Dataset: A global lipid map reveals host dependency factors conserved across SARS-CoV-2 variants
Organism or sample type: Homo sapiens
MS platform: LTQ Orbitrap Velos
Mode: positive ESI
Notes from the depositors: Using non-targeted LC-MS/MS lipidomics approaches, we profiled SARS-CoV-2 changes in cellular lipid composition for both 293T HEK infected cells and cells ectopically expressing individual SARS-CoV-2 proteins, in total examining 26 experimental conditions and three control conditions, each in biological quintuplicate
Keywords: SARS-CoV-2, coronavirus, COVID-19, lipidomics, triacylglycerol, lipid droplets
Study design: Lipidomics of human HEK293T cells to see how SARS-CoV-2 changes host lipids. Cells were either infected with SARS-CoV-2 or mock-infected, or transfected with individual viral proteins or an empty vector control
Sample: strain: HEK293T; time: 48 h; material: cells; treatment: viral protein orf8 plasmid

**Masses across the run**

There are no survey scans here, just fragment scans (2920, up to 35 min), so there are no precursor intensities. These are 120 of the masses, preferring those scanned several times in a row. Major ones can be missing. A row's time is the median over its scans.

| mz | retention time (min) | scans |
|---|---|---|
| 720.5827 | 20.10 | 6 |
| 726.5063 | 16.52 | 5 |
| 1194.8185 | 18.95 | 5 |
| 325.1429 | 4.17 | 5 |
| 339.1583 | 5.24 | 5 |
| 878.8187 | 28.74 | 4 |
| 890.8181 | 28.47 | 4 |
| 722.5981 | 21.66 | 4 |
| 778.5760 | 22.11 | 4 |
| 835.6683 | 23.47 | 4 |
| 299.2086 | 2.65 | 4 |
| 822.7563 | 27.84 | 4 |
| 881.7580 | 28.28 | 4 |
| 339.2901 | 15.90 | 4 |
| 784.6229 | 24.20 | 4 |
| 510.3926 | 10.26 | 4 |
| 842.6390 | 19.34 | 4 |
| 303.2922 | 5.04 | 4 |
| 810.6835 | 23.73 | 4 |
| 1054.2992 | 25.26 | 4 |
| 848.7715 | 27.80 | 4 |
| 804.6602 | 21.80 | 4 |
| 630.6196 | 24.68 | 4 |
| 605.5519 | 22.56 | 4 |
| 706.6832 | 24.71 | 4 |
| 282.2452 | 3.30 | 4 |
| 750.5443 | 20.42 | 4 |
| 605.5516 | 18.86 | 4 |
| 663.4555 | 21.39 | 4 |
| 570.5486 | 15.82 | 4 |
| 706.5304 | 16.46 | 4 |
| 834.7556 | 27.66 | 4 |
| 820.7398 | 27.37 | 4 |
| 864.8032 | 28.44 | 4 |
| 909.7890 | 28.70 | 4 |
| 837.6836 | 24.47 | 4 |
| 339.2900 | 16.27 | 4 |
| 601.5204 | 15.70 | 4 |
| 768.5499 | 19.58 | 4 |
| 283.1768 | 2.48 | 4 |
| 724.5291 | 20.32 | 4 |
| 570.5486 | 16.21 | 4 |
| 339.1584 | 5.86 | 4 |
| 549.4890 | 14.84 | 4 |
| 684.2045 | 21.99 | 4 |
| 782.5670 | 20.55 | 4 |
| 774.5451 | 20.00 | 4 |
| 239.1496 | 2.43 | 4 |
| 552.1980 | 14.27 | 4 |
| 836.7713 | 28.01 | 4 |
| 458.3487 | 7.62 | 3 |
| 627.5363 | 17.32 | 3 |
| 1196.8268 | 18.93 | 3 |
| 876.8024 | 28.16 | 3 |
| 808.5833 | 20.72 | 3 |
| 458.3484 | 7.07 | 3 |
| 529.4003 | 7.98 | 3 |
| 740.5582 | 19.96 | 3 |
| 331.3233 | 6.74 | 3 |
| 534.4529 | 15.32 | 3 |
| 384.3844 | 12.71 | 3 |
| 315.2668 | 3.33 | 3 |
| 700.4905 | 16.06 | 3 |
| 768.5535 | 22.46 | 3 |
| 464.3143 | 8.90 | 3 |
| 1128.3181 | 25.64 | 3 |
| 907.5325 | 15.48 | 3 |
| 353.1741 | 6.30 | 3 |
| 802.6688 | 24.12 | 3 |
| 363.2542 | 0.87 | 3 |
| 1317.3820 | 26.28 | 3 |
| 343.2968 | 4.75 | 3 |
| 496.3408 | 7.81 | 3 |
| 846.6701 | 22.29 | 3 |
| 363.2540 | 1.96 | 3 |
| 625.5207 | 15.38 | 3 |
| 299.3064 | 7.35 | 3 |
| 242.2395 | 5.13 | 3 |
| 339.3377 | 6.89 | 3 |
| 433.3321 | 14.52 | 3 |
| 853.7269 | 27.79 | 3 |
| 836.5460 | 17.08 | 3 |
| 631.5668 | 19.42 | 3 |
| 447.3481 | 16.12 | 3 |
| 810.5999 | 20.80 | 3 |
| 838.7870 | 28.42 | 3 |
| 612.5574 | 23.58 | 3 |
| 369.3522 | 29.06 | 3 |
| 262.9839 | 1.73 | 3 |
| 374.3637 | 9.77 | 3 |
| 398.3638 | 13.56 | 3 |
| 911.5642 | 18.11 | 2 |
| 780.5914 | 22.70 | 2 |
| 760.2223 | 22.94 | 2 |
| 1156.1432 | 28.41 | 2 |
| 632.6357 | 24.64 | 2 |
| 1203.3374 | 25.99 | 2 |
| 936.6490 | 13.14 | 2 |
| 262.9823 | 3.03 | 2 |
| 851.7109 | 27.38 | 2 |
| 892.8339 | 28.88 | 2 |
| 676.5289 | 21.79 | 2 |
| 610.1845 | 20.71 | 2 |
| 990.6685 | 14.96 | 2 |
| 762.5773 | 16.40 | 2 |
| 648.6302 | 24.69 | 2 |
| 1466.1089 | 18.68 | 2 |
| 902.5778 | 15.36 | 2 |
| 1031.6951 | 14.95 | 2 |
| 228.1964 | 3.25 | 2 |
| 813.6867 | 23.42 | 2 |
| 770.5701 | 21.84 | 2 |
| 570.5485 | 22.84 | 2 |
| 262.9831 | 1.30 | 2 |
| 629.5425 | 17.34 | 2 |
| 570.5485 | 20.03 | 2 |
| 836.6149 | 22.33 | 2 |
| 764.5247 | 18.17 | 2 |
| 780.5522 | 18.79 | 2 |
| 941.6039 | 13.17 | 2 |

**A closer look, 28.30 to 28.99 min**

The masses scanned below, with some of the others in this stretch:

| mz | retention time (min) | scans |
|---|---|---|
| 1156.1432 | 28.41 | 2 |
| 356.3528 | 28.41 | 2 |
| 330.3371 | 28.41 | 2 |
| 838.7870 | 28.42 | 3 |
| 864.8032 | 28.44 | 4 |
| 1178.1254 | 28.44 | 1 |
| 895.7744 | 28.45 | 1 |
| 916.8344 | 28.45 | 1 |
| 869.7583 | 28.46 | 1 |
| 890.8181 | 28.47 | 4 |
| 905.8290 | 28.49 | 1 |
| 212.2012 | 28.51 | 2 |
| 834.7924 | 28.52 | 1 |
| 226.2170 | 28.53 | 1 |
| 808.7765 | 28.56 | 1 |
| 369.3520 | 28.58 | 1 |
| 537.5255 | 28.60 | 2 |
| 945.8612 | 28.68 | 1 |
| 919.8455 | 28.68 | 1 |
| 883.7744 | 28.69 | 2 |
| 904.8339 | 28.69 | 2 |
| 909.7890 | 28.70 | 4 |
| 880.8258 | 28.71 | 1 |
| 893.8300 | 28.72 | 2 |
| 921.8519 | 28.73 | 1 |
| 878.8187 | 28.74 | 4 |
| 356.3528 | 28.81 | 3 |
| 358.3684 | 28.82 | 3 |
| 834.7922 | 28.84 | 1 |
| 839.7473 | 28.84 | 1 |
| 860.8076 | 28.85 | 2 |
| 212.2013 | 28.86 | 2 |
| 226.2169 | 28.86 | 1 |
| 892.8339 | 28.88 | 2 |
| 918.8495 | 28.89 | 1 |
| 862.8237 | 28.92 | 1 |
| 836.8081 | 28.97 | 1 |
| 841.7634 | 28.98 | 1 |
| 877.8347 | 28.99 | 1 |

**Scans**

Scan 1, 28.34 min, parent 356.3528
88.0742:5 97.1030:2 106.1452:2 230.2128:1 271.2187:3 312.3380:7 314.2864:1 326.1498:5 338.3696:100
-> The ion is C22H46NO2+. Much of the strong signal is not assigned to this ion.

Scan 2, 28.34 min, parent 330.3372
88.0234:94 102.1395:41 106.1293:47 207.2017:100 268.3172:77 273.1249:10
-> Ion formula probably C20H44NO2+. Much of the strong signal is not assigned to this ion.

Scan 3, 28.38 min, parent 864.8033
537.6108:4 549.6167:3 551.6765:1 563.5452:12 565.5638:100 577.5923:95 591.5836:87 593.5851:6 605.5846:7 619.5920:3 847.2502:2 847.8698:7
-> Ion formula probably C54H106NO6+. A better scan would help confirm this.

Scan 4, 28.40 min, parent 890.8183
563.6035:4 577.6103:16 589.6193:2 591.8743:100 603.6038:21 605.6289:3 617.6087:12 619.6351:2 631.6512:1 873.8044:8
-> Ion formula probably C56H108NO6+. Much of the strong signal is not assigned to this ion.

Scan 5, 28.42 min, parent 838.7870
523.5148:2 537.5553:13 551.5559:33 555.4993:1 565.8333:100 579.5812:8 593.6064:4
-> Ion formula probably C52H104NO6+. Much of the strong signal is not assigned to this ion.

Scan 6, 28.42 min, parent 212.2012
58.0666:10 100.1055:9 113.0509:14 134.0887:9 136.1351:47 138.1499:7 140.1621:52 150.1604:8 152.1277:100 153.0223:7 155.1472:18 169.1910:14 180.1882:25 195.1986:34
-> Ion formula probably C13H26NO+. Much of the strong signal is not assigned to this ion.

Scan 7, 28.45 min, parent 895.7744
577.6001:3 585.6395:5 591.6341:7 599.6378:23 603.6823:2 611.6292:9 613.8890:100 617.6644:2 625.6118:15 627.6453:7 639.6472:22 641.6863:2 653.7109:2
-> The ion is C56H104NaO6+. A better scan would help confirm this.

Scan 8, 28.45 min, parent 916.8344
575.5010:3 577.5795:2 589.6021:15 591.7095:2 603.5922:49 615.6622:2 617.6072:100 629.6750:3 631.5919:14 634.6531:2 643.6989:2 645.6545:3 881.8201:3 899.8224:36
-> Ion formula probably C58H110NO6+.

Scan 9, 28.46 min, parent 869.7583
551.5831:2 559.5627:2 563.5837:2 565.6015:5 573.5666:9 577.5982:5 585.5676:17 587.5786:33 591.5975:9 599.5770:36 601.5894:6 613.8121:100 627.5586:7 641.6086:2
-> Ion formula probably C56H101O6+. A better scan would help confirm this.

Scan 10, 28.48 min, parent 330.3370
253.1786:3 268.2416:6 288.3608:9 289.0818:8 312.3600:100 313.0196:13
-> Ion formula probably C20H44NO2+. Much of the strong signal is not assigned to this ion.

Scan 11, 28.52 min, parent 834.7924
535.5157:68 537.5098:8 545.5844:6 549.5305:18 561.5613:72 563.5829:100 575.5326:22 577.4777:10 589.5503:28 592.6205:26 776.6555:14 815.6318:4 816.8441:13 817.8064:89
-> Ion formula probably C53H104NO5+.

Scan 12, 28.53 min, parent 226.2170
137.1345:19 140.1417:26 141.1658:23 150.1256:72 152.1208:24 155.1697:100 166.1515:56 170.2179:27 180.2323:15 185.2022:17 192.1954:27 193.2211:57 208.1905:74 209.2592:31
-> Ion formula probably C14H28NO+. A better scan would help confirm this. Much of the strong signal is not assigned to this ion.

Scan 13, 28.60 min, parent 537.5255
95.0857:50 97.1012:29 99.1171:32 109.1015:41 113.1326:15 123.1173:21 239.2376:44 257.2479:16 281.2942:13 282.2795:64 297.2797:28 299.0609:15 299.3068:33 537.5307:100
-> Low-mass fragments fit 123.1173 C9H15+, 113.1326 C8H17+, 109.1015 C8H13+, 99.1171 C7H15+, 97.1012 C7H13+, 95.0857 C7H11+.

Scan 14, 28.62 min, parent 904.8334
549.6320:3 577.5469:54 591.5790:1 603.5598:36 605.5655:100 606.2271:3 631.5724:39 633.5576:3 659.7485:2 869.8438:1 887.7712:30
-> The ion is C57H110NO6+. A better scan would help confirm this.

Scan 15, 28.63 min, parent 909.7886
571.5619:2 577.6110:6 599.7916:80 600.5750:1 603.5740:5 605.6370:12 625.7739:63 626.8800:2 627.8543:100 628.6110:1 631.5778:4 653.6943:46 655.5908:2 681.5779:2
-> The ion is C57H106NaO6+. A better scan would help confirm this.

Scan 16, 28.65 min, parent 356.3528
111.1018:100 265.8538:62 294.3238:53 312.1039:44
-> The ion is C22H46NO2+.

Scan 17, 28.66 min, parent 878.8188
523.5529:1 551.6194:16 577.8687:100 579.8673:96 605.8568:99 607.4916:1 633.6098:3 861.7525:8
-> Ion formula probably C55H108NO6+. Much of the strong signal is not assigned to this ion.

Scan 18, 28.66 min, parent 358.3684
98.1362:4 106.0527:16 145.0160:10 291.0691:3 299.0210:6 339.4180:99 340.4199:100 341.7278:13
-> Ion formula probably C22H48NO2+.

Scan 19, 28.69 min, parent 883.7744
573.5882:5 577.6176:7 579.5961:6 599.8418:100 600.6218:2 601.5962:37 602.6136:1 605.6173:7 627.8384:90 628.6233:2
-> The ion is C55H104NaO6+. A better scan would help confirm this. Much of the strong signal is not assigned to this ion.

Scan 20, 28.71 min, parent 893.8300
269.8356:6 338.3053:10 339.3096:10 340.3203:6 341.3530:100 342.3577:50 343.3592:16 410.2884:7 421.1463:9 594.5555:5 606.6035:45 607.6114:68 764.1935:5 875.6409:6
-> Ion formula probably C55H109N2O6+. This ion alone may not settle the call.

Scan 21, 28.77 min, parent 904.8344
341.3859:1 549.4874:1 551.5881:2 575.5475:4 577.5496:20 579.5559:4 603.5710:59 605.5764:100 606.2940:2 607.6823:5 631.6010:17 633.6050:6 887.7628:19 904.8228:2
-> The ion is C57H110NO6+. A better scan would help confirm this.
Fragment ions: 603.5710 C40H75O3+

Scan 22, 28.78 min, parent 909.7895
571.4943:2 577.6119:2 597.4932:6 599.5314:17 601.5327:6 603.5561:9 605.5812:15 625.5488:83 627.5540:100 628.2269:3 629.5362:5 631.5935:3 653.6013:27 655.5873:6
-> The ion is C57H106NaO6+. A better scan would help confirm this.

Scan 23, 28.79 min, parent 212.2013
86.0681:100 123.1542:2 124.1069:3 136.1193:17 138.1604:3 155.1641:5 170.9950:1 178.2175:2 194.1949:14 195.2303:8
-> Ion formula probably C13H26NO+. Much of the strong signal is not assigned to this ion.

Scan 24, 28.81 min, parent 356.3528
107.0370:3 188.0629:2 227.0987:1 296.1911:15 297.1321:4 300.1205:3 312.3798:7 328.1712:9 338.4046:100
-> Ion formula probably C22H46NO2+. Much of the strong signal is not assigned to this ion.

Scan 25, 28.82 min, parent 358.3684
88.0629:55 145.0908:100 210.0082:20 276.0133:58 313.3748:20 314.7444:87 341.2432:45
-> Ion formula probably C22H48NO2+.

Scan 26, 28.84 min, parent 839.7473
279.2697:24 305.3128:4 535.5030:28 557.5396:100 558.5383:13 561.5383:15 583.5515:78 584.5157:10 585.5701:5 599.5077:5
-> The ion is C53H100NaO5+. This ion alone may not settle the call.

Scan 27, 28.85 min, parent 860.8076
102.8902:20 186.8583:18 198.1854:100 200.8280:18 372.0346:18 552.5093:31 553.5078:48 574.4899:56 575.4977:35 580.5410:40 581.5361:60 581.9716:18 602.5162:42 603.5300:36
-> Ion formula probably C55H106NO5+.

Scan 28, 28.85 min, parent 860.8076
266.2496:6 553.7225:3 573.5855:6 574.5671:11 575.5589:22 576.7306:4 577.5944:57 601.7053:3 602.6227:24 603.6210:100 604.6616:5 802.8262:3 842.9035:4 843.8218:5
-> Ion formula probably C55H106NO5+. A better scan would help confirm this.

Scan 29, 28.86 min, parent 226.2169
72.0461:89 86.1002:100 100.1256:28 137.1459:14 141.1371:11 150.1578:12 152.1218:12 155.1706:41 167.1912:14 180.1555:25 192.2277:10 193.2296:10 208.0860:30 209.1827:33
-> Ion formula probably C14H28NO+. A better scan would help confirm this. Much of the strong signal is not assigned to this ion.

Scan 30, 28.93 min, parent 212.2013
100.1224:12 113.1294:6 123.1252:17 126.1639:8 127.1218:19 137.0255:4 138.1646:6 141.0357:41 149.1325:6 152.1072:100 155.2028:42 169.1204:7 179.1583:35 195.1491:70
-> Ion formula probably C13H26NO+. Much of the strong signal is not assigned to this ion.

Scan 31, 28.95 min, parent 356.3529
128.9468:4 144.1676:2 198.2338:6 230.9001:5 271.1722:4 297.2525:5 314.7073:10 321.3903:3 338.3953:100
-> The ion is C22H46NO2+. Much of the strong signal is not assigned to this ion.

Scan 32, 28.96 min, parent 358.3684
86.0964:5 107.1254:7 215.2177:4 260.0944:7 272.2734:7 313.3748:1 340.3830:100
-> Ion formula probably C22H48NO2+.

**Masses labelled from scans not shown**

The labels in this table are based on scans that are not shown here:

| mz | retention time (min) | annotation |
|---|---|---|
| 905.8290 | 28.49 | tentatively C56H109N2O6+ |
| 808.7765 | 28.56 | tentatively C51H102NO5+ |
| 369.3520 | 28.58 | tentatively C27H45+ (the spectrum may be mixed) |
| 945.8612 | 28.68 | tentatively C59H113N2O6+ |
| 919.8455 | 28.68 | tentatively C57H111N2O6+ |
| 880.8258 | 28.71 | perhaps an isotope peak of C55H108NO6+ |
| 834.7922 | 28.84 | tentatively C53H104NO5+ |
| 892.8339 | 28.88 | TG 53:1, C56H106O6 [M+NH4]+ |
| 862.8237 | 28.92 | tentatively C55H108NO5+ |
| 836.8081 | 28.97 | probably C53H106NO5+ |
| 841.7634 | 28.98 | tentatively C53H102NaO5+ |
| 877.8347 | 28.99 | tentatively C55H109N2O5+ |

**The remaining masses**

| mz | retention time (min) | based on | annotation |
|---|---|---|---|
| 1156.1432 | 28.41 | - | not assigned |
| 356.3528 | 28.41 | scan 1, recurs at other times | probably C22H46NO2+ (the spectrum may be mixed) (perhaps background, or a peak's tail) |
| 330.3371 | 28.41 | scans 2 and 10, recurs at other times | tentatively C20H44NO2+ (the spectrum may be mixed) (perhaps background, or a peak's tail) |
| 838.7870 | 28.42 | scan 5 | tentatively C52H104NO6+ (the spectrum may be mixed) |
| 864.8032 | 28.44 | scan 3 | tentatively C54H106NO6+ |
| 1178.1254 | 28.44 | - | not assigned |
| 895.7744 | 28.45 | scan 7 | probably C56H104NaO6+ |
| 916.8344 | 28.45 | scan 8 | tentatively C58H110NO6+ |
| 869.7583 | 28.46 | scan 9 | tentatively C56H101O6+ |
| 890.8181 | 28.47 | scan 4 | tentatively C56H108NO6+ (the spectrum may be mixed) |
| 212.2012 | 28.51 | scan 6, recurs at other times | tentatively C13H26NO+ (the spectrum may be mixed) (perhaps background, or a peak's tail) |
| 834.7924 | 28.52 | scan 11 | tentatively C53H104NO5+ |
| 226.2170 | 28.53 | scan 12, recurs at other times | tentatively C14H28NO+ (the spectrum may be mixed) (perhaps background, or a peak's tail) |
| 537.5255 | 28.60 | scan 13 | not assigned |
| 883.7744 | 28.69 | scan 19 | probably C55H104NaO6+ (the spectrum may be mixed) |
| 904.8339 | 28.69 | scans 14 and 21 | probably C57H110NO6+ |
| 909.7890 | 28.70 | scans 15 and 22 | probably C57H106NaO6+ |
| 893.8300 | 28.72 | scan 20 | tentatively C55H109N2O6+ |
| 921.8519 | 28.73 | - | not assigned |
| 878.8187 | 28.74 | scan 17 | tentatively C55H108NO6+ (the spectrum may be mixed) |
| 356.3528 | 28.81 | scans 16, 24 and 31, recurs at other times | probably C22H46NO2+ (perhaps background, or a peak's tail) |
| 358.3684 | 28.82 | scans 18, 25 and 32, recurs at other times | tentatively C22H48NO2+ (perhaps background, or a peak's tail) |
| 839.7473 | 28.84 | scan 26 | probably C53H100NaO5+ |
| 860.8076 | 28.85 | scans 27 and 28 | tentatively C55H106NO5+ |
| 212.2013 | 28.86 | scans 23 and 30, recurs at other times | tentatively C13H26NO+ (the spectrum may be mixed) (perhaps background, or a peak's tail) |
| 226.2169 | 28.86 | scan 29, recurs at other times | tentatively C14H28NO+ (the spectrum may be mixed) (perhaps background, or a peak's tail) |
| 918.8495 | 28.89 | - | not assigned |